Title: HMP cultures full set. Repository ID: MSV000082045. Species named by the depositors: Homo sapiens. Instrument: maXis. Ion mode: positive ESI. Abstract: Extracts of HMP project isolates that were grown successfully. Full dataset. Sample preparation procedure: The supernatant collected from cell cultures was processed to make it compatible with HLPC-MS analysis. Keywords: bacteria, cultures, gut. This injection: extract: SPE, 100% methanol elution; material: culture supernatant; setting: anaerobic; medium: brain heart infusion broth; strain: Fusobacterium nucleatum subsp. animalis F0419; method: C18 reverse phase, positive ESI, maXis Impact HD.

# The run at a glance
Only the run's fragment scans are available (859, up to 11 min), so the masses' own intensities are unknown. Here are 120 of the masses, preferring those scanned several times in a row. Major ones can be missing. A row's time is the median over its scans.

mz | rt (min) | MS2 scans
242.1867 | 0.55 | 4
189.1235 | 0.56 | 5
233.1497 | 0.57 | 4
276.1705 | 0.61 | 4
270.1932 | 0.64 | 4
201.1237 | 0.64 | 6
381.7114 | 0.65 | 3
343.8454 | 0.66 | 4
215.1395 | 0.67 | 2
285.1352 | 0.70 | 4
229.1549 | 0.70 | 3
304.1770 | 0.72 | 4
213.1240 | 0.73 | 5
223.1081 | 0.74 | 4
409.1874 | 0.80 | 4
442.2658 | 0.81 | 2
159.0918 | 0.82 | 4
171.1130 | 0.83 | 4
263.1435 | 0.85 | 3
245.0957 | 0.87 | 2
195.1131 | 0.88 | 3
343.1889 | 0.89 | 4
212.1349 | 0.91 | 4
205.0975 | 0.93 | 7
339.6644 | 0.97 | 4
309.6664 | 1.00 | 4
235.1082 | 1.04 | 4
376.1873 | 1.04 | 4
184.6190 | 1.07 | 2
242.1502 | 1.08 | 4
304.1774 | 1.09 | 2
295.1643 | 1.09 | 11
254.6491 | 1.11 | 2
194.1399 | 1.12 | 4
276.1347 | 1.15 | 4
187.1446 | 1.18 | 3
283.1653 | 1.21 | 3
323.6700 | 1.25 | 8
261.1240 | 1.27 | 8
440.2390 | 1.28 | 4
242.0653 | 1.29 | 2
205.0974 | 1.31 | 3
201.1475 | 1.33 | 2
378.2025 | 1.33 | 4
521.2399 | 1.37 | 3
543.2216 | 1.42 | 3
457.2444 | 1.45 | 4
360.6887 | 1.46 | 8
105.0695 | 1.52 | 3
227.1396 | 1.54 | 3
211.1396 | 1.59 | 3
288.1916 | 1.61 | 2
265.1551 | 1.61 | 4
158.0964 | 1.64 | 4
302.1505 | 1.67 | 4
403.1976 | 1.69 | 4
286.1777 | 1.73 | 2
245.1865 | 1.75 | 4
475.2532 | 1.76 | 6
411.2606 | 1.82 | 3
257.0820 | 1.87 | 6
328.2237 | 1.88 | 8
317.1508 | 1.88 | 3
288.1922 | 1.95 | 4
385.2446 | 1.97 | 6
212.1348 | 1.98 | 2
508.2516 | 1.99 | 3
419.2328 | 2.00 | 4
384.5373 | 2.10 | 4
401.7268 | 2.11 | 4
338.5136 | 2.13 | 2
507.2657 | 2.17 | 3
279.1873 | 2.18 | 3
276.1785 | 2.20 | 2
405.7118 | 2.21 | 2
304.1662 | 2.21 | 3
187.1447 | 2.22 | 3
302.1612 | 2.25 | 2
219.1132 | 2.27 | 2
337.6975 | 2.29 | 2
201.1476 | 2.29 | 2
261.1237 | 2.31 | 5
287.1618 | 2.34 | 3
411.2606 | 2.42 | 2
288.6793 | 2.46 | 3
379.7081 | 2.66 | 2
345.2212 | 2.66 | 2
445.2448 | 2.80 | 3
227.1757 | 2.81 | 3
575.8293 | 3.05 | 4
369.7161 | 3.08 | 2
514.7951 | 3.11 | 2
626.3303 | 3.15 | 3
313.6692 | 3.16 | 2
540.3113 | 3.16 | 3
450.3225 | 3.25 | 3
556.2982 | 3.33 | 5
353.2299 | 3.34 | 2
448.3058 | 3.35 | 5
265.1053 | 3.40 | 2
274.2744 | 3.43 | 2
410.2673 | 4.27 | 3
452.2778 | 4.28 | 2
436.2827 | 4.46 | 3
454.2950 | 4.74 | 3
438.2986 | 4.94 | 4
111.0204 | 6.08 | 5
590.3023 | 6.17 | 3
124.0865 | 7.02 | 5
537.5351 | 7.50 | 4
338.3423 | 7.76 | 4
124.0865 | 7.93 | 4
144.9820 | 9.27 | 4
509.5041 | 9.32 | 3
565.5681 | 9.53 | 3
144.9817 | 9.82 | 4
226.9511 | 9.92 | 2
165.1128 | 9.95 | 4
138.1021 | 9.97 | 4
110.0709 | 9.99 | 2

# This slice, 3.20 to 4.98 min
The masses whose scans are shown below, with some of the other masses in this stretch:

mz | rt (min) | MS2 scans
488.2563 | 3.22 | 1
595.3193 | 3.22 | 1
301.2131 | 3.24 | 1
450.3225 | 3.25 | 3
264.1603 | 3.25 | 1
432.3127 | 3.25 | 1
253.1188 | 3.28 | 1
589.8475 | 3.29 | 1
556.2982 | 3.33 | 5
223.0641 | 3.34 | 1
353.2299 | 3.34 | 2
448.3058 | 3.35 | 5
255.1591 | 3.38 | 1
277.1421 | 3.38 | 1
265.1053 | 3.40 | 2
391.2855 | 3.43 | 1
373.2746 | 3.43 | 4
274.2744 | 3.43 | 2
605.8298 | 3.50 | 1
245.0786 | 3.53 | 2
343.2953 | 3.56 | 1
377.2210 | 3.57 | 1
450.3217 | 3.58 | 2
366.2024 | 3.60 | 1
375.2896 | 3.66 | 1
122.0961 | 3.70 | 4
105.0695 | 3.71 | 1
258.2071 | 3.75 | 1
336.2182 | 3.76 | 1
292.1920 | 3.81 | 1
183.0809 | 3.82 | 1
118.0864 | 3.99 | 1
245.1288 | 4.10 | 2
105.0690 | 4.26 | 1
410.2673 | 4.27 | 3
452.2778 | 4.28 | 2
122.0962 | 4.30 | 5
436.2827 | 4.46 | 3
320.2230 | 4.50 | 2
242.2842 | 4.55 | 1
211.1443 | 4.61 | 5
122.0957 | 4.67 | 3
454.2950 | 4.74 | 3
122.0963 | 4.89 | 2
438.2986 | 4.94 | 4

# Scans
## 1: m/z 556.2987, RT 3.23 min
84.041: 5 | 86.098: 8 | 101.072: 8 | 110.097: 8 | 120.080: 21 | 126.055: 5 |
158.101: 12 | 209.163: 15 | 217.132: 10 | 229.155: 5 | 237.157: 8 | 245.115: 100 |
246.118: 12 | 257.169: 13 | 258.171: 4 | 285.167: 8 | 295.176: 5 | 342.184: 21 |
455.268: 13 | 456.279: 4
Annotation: Low-mass fragments fit 110.097 C7H12N+. No formula scored well. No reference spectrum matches.

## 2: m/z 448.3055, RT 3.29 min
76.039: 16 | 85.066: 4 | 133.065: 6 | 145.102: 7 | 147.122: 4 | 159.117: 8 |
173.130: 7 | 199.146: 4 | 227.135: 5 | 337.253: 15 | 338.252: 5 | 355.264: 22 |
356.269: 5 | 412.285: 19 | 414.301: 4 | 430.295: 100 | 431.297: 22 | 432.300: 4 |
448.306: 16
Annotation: Ion C26H42NO5+, likely [M+H]+ of C26H41NO5; structure open. (p = 0.90). Class: Steroids and steroid derivatives.
Peaks: 76.039 = C2H6NO2+ | 133.065 = C9H9O+ | 145.102 = C11H13+ | 159.117 = C12H15+ | 337.253 = C24H33O+ | 412.285 = C26H38NO3+ (2 H2O lost) | 430.295 = C26H40NO4+ (H2O lost) | 448.306 = precursor

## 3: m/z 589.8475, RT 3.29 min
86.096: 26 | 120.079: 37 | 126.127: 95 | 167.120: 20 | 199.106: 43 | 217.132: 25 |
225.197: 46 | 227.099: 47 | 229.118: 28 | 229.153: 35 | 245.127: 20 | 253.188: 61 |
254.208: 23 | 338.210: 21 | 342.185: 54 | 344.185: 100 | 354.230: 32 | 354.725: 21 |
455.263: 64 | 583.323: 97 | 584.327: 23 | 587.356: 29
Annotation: Low-mass fragments fit 126.127 C8H16N+, 86.096 C5H12N+. Often a marker: 86.096 (leucine or isoleucine immonium); isomers are possible. No formula scored well. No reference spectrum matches.

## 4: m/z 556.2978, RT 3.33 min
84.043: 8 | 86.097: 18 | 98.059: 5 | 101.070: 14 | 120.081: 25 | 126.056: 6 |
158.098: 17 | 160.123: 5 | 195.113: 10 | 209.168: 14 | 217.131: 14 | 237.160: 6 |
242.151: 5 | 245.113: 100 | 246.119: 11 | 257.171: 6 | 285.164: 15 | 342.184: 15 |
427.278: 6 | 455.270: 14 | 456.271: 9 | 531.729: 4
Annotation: Low-mass fragments fit 101.070 C4H9N2O+, 86.097 C5H12N+. Often a marker: 86.097 (leucine or isoleucine immonium); isomers are possible. No formula scored well. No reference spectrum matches.

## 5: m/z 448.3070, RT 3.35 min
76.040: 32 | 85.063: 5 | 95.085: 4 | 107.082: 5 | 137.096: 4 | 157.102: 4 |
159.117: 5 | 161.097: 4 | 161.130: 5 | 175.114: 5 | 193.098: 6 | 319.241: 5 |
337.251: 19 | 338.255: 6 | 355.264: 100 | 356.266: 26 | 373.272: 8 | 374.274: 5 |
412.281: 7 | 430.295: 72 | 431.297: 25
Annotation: Ion C26H42NO5+, likely [M+H]+ of C26H41NO5; structure open. (p = 0.96). Class: Steroids and steroid derivatives.
Peaks: 76.040 = C2H6NO2+ | 95.085 = C7H11+ | 137.096 = C9H13O+ | 157.102 = C12H13+ | 159.117 = C12H15+ | 319.241 = C24H31+ | 337.251 = C24H33O+ | 355.264 = C24H35O2+ (C2H7NO3 lost) | 373.272 = C24H37O3+ (C2H5NO2 lost) | 430.295 = C26H40NO4+ (H2O lost)
Structure candidates for C26H41NO5 [M+H]+, most likely first: 7-oxo-glycolithocholate, CC(CCC(=O)NCC(=O)O)C1CCC2C3C(=O)CC4CC(O)CCC4(C)C3CCC12C, p=0.13 | CC(CCC(=O)NCC(=O)O)C1CCC2C3CC(=O)C4CC(O)CCC4(C)C3CCC12C (in silico), p=0.04 | none of these, p=0.83

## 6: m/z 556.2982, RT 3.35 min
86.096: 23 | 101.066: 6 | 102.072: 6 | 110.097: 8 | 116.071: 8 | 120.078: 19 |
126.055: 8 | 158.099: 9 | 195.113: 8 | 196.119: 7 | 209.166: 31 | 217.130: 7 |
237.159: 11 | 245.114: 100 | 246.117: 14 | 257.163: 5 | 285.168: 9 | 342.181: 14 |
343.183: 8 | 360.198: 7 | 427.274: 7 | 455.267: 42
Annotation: Ion formula probably C25H42N5O9+. The call may need more than this one scan. (p = 0.62).
Peaks: 86.096 = C5H12N+ | 110.097 = C7H12N+ | 116.071 = C5H10NO2+ | 126.055 = C6H8NO2+ | 195.113 = C10H15N2O2+ | 196.119 = C8H14N5O+ | 217.130 = C8H17N4O3+ | 237.159 = C13H21N2O2+ | 245.114 = C13H15N3O2+• | 285.168 = C15H25O5+ | 342.181 = C21H26O4+• | 360.198 = C12H30N3O9+ (C13H12N2 lost)

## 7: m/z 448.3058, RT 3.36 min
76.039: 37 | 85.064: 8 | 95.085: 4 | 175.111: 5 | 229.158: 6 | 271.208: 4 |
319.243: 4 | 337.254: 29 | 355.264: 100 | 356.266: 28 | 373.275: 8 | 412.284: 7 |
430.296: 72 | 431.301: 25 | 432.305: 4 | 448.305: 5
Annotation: Ion C26H42NO5+, likely [M+H]+ of C26H41NO5; structure open. (p = 0.96). Class: Steroids and steroid derivatives.
Peaks: 76.039 = C2H6NO2+ | 85.064 = C5H9O+ | 95.085 = C7H11+ | 175.111 = C12H15O+ | 229.158 = C16H21O+ | 337.254 = C24H33O+ | 355.264 = C24H35O2+ (C2H7NO3 lost) | 412.284 = C26H38NO3+ (2 H2O lost) | 430.296 = C26H40NO4+ (H2O lost) | 448.305 = precursor
Structure candidates for C26H41NO5 [M+H]+, most likely first: 7-oxo-glycolithocholate, CC(CCC(=O)NCC(=O)O)C1CCC2C3C(=O)CC4CC(O)CCC4(C)C3CCC12C, p=0.13 | CC(CCC(=O)NCC(=O)O)C1CCC2C3CC(=O)C4CC(O)CCC4(C)C3CCC12C (in silico), p=0.04 | none of these, p=0.83

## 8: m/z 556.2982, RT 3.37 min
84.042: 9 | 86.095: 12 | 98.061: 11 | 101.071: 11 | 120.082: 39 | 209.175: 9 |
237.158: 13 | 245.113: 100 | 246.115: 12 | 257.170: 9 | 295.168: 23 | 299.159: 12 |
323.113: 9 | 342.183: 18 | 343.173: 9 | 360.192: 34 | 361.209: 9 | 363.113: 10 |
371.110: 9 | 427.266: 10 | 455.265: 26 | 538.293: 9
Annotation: Low-mass fragments fit 101.071 C4H9N2O+, 98.061 C5H8NO+. No formula scored well. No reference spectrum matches.

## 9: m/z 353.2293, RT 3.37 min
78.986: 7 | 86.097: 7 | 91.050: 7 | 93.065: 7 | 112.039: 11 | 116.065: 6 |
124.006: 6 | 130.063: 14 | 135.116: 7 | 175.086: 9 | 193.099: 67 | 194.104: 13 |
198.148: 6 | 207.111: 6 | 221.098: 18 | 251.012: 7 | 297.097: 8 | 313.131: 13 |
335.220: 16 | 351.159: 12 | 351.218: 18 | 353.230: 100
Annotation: Low-mass fragments fit 112.039 C5H6NO2+. No formula scored well. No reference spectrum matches.

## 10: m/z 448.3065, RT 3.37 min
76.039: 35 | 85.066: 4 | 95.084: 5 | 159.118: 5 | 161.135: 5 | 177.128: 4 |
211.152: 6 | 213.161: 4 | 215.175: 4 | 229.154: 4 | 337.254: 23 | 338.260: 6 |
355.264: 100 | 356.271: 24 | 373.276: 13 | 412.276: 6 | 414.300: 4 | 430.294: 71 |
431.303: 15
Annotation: Composition C26H42NO5+; not identified further. (p = 0.99). Class: Steroids and steroid derivatives.
Peaks: 76.039 = C2H6NO2+ | 95.084 = C7H11+ | 177.128 = C12H17O+ | 337.254 = C24H33O+ | 355.264 = C24H35O2+ (C2H7NO3 lost) | 356.271 = C24H36O2+• | 430.294 = C26H40NO4+ (H2O lost) | 431.303 = C26H41NO4+•

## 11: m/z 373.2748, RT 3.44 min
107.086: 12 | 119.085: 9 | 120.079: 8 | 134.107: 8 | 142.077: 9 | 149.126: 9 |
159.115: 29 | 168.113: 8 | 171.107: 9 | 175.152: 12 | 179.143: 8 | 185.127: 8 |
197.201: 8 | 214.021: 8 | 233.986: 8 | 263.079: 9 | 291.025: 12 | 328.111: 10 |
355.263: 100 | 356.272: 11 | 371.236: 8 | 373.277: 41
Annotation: Ion formula probably C24H37O3+. (p = 0.89).
Peaks: 119.085 = C9H11+ | 179.143 = C12H19O+ (C12H18O2 lost) | 355.263 = C24H35O2+ (H2O lost) | 356.272 = C24H36O2+• | 373.277 = precursor

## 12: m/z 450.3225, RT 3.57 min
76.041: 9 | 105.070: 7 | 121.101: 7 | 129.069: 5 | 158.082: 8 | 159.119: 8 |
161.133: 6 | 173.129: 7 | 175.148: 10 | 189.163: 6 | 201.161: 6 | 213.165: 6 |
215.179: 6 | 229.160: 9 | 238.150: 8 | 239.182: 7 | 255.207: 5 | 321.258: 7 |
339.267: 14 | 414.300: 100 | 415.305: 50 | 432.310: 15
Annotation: Formula C26H43NO5, ion [M+H]+. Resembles Glycoursodeoxycholic acid (C1CC(O)CC2CC(O)C3C(CCC4(C)C(C(C)CCC(=O)NCC(=O)O)CCC34)C12C) but not peak for peak; possibly an isomer. The spectrum does not separate it from glycodeoxycholic acid (CC(CCC(=O)NCC(=O)O)C1CCC2C3CCC4CC(O)CCC4(C)C3CC(O)C12C). (Lipids and lipid-like molecules > Steroids and steroid derivatives).
Peaks: 121.101 = C9H13+ | 161.133 = C12H17+ | 175.148 = C13H19+ | 189.163 = C14H21+ | 215.179 = C16H23+ | 321.258 = C24H33+ | 339.267 = C24H35O+ | 414.300 = C26H40NO3+ (2 H2O lost) | 432.310 = C26H42NO4+ (H2O lost)

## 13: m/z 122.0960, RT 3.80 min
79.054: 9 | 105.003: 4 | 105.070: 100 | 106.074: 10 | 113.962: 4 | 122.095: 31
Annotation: Composition C8H12N+; not identified further. (p = 1.00). Class: Benzene and substituted derivatives.
Peaks: 79.054 = C6H7+ (C2H5N lost) | 105.070 = C8H9+ (NH3 lost) | 122.095 = precursor

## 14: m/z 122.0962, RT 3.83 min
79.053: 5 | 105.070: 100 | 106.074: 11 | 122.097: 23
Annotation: Composition C8H12N+; not identified further. (p = 1.00). Class: Benzene and substituted derivatives.
Peaks: 79.053 = C6H7+ (C2H5N lost) | 105.070 = C8H9+ (NH3 lost) | 122.097 = precursor

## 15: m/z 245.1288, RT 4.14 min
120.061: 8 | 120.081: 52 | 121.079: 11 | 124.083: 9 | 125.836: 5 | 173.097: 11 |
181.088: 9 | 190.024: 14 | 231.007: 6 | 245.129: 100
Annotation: Ion C14H17N2O2+, likely [M+H]+ of C14H16N2O2; structure open. (p = 0.96).
Peaks: 181.088 = C13H11N+• | 245.129 = precursor
Structure candidates for C14H16N2O2 [M+H]+, most likely first: cyclo(L-Phe-D-Pro), O=C1NC(Cc2ccccc2)C(=O)N2CCCC12, p=0.35 | none of these, p=0.65

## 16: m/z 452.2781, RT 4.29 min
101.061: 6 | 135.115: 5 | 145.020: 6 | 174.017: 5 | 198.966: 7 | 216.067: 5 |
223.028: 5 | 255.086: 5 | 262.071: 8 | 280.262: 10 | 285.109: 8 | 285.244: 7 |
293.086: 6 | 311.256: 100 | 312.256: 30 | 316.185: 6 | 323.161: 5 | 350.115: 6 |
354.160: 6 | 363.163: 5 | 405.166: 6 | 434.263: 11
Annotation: Fragments are those of a lysophosphatidylethanolamine. Mass fits LPE 16:1, C21H42NO7P, as [M+H]+.
Peaks: 280.262 = C18H34NO+ (C3H9O6P lost) | 285.109 = C10H22O7P+ (C11H21N lost) | 311.256 = C19H35O3+ (C2H8NO4P lost) | 323.161 = C14H28O6P+ (C7H15NO lost)

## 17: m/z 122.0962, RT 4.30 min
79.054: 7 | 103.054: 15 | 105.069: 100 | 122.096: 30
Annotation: Composition C8H12N+; not identified further. (p = 0.92).
Peaks: 79.054 = C6H7+ (C2H5N lost) | 105.069 = C8H9+ (NH3 lost) | 122.096 = precursor

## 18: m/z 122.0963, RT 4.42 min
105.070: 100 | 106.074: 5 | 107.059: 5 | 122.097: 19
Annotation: Composition C8H12N+; not identified further. (p = 1.00).
Peaks: 105.070 = C8H9+ (NH3 lost) | 122.097 = precursor

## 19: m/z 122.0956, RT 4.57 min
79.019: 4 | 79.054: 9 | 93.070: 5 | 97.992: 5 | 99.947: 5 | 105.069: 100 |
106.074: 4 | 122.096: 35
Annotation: Composition C8H12N+; not identified further. (p = 0.99). Class: Benzene and substituted derivatives.
Peaks: 79.054 = C6H7+ (C2H5N lost) | 93.070 = C7H9+ (CH3N lost) | 105.069 = C8H9+ (NH3 lost) | 122.096 = precursor

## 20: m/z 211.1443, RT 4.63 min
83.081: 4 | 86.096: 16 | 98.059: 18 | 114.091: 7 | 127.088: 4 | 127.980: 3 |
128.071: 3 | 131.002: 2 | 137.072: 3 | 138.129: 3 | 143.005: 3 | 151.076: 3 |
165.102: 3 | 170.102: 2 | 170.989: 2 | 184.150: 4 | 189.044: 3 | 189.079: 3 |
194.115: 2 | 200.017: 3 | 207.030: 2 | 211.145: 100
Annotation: Composition C11H19N2O2+; not identified further. (p = 0.99).
Peaks: 86.096 = C5H12N+ (C6H7NO2 lost) | 98.059 = C5H8NO+ (C6H11NO lost) | 114.091 = C6H12NO+ (C5H7NO lost) | 128.071 = C6H10NO2+ (C5H9N lost) | 151.076 = C9H11O2+ (C2H8N2 lost) | 165.102 = C9H13N2O+ (C2H6O lost) | 211.145 = precursor
Structure candidates for C11H18N2O2 [M+H]+, most likely first: Cyclo(proline-leucine), CC(C)CC1NC(=O)C2CCCN2C1=O, p=0.11 | CCCCC1NC(=O)C2CCCN2C1=O, p=0.05 | none of these, p=0.84

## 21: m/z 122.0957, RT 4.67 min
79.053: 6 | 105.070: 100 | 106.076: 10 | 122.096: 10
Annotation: Composition C8H12N+; not identified further. (p = 1.00). Class: Benzene and substituted derivatives.
Peaks: 105.070 = C8H9+ (NH3 lost) | 122.096 = precursor

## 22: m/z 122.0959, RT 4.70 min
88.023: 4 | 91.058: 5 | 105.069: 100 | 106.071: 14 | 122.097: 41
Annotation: Composition C8H12N+; not identified further. (p = 0.92).
Peaks: 105.069 = C8H9+ (NH3 lost) | 122.097 = precursor

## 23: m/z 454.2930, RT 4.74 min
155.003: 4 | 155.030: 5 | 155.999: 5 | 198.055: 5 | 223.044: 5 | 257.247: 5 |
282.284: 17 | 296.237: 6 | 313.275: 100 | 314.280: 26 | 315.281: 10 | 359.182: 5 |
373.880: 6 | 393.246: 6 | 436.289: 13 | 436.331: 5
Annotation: [M+H]+ of LPE 16:0, C21H44NO7P (rule-based lipid annotation).
Peaks: 257.247 = C16H33O2+ (C5H12NO5P lost)

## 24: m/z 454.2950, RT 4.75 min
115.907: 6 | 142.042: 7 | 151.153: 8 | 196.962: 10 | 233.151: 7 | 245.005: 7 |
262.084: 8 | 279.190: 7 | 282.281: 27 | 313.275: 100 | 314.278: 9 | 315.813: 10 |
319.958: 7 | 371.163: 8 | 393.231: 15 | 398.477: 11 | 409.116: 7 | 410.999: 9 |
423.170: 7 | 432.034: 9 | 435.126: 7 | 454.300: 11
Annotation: lysophosphatidylethanolamine; LPE 16:0; C21H44NO7P; [M+H]+.
Peaks: 313.275 = C19H37O3+ (C2H8NO4P lost)

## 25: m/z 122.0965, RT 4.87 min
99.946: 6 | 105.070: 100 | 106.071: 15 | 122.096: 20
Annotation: Composition C8H12N+; not identified further. (p = 1.00). Class: Benzene and substituted derivatives.
Peaks: 105.070 = C8H9+ (NH3 lost) | 122.096 = precursor

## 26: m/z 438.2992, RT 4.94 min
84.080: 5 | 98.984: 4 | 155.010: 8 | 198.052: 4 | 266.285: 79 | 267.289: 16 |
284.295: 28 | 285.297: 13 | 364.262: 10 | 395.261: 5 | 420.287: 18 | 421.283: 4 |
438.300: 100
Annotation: Level 3: C21H44NO6P | [M+H]+ | LPE O-16:1 or isomer. Compound class: ether lysophosphatidylethanolamine.
Peaks: 84.080 = C5H10N+ | 98.984 = H4O4P+ | 155.010 = C3H8O5P+ | 198.052 = C5H13NO5P+ | 266.285 = C18H36N+ (C3H9O6P lost) | 284.295 = C18H38NO+ (C3H7O5P lost) | 364.262 = C18H39NO4P+ (C3H6O2 lost) | 420.287 = C21H43NO5P+ (H2O lost) | 438.300 = precursor

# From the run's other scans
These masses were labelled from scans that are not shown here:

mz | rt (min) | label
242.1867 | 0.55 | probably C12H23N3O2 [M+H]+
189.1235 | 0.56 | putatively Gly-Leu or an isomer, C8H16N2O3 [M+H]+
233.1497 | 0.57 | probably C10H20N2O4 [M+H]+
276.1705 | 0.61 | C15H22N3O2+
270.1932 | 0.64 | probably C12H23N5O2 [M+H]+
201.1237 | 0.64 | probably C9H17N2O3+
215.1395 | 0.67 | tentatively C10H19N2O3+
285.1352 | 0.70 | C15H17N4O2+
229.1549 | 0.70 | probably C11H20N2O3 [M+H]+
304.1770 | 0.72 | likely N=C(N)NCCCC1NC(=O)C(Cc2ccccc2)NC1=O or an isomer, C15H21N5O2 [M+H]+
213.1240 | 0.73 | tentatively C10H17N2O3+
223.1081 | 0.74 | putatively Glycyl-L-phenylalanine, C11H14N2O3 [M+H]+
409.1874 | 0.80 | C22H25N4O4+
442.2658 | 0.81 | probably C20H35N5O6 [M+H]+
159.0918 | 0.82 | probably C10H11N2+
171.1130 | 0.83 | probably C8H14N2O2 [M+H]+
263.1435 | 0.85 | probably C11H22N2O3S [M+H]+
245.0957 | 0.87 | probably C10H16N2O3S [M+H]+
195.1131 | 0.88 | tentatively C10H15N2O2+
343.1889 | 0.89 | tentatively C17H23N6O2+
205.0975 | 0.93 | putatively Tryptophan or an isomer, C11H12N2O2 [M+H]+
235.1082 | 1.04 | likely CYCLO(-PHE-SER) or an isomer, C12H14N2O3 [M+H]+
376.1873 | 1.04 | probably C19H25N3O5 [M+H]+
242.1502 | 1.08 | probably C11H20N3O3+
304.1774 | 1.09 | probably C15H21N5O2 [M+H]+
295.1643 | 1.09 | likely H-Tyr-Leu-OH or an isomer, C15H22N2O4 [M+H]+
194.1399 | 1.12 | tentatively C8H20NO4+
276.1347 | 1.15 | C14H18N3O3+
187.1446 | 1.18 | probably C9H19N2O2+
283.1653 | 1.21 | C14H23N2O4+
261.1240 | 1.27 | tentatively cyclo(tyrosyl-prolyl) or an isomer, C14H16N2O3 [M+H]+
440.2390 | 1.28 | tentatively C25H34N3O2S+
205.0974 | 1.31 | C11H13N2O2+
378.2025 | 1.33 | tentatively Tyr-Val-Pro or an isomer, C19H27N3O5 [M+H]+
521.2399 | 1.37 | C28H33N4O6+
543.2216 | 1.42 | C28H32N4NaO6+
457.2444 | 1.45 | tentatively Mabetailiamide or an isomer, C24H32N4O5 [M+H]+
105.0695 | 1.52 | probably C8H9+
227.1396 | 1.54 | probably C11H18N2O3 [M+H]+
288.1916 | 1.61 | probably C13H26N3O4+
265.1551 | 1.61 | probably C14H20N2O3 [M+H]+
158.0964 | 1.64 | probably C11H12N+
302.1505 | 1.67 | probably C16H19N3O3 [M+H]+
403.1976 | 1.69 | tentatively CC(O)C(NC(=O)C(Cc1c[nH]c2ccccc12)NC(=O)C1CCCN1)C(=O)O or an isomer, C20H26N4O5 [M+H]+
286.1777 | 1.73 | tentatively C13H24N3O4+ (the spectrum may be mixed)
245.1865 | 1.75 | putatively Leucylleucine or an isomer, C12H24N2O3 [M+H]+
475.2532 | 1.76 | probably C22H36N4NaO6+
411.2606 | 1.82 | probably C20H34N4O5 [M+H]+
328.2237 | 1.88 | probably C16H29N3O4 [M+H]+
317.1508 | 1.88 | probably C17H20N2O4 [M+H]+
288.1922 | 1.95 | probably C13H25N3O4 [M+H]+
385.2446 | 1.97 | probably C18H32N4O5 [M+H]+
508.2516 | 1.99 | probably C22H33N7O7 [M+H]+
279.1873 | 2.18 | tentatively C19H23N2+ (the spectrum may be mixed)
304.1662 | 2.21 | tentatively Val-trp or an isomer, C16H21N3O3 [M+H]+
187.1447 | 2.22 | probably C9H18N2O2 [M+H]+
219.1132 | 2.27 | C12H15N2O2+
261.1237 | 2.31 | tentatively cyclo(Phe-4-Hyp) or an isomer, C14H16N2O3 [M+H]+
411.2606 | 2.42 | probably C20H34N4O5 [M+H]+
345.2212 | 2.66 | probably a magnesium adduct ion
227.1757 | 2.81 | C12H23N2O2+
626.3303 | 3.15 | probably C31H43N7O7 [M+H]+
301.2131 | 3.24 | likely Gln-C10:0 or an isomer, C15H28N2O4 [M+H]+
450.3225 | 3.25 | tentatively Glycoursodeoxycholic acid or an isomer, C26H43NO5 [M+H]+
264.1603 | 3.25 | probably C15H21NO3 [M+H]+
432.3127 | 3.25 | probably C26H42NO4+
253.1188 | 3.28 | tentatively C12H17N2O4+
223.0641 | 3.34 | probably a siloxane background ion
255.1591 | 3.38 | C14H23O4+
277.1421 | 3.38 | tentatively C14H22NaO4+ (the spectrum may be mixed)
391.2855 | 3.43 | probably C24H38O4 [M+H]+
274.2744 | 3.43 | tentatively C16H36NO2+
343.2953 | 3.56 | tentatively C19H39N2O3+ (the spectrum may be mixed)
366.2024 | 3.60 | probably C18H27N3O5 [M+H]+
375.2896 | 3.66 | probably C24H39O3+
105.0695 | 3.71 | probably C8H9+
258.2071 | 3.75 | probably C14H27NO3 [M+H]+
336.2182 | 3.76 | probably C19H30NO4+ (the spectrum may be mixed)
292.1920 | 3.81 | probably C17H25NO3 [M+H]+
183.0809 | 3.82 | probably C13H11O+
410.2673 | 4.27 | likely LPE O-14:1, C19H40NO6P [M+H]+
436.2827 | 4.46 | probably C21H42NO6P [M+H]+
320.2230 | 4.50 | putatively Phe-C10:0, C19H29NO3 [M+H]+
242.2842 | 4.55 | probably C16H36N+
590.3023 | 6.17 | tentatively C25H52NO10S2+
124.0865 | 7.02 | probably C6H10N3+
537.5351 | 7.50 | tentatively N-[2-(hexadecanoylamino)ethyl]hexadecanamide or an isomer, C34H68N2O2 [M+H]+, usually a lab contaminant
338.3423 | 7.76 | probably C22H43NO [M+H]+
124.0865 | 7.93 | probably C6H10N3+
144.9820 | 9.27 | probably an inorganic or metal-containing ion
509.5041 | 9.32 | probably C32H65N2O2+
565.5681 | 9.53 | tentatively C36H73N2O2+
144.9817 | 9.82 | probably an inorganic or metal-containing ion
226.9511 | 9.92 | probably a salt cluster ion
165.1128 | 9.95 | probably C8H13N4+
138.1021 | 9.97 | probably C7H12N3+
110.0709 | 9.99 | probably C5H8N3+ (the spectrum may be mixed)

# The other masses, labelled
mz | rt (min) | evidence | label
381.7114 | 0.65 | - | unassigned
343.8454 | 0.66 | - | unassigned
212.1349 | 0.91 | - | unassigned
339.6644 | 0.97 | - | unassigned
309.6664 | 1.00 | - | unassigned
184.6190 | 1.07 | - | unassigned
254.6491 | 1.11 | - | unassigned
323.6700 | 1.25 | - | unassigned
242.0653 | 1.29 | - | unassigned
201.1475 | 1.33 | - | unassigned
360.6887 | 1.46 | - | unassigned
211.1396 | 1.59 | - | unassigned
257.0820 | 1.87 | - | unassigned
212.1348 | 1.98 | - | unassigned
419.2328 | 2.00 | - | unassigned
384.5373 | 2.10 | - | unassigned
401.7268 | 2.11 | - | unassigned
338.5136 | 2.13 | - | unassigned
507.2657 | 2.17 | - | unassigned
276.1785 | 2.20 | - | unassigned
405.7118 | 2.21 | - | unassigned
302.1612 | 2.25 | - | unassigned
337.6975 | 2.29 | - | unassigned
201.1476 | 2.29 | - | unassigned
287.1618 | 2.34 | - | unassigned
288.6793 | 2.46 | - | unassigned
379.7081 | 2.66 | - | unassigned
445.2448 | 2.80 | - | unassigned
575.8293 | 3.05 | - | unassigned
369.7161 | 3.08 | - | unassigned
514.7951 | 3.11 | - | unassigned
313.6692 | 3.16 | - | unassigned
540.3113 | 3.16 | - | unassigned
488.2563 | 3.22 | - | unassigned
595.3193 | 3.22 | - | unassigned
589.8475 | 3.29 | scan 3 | unassigned
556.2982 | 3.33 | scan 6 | tentatively C25H42N5O9+
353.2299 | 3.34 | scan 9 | unassigned
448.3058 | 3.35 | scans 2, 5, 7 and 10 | probably C26H41NO5 [M+H]+
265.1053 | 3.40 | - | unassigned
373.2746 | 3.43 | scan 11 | tentatively C24H37O3+
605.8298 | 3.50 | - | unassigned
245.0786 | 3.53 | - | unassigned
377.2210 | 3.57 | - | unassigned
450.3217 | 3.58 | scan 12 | tentatively Glycoursodeoxycholic acid or an isomer, C26H43NO5 [M+H]+
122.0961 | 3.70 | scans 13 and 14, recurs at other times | C8H12N+ (perhaps background, or a peak's tail)
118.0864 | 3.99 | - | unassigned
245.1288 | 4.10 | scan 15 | probably C14H16N2O2 [M+H]+
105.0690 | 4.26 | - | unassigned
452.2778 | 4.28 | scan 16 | LPE 16:1, C21H42NO7P [M+H]+
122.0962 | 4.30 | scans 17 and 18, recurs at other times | C8H12N+ (perhaps background, or a peak's tail)
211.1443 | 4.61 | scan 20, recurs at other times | C11H19N2O2+ (perhaps background, or a peak's tail)
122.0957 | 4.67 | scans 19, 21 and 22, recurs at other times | C8H12N+ (perhaps background, or a peak's tail)
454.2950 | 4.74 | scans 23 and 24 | LPE 16:0, C21H44NO7P [M+H]+
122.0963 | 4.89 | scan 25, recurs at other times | C8H12N+ (perhaps background, or a peak's tail)
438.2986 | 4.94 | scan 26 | tentatively LPE O-16:1 or an isomer, C21H44NO6P [M+H]+
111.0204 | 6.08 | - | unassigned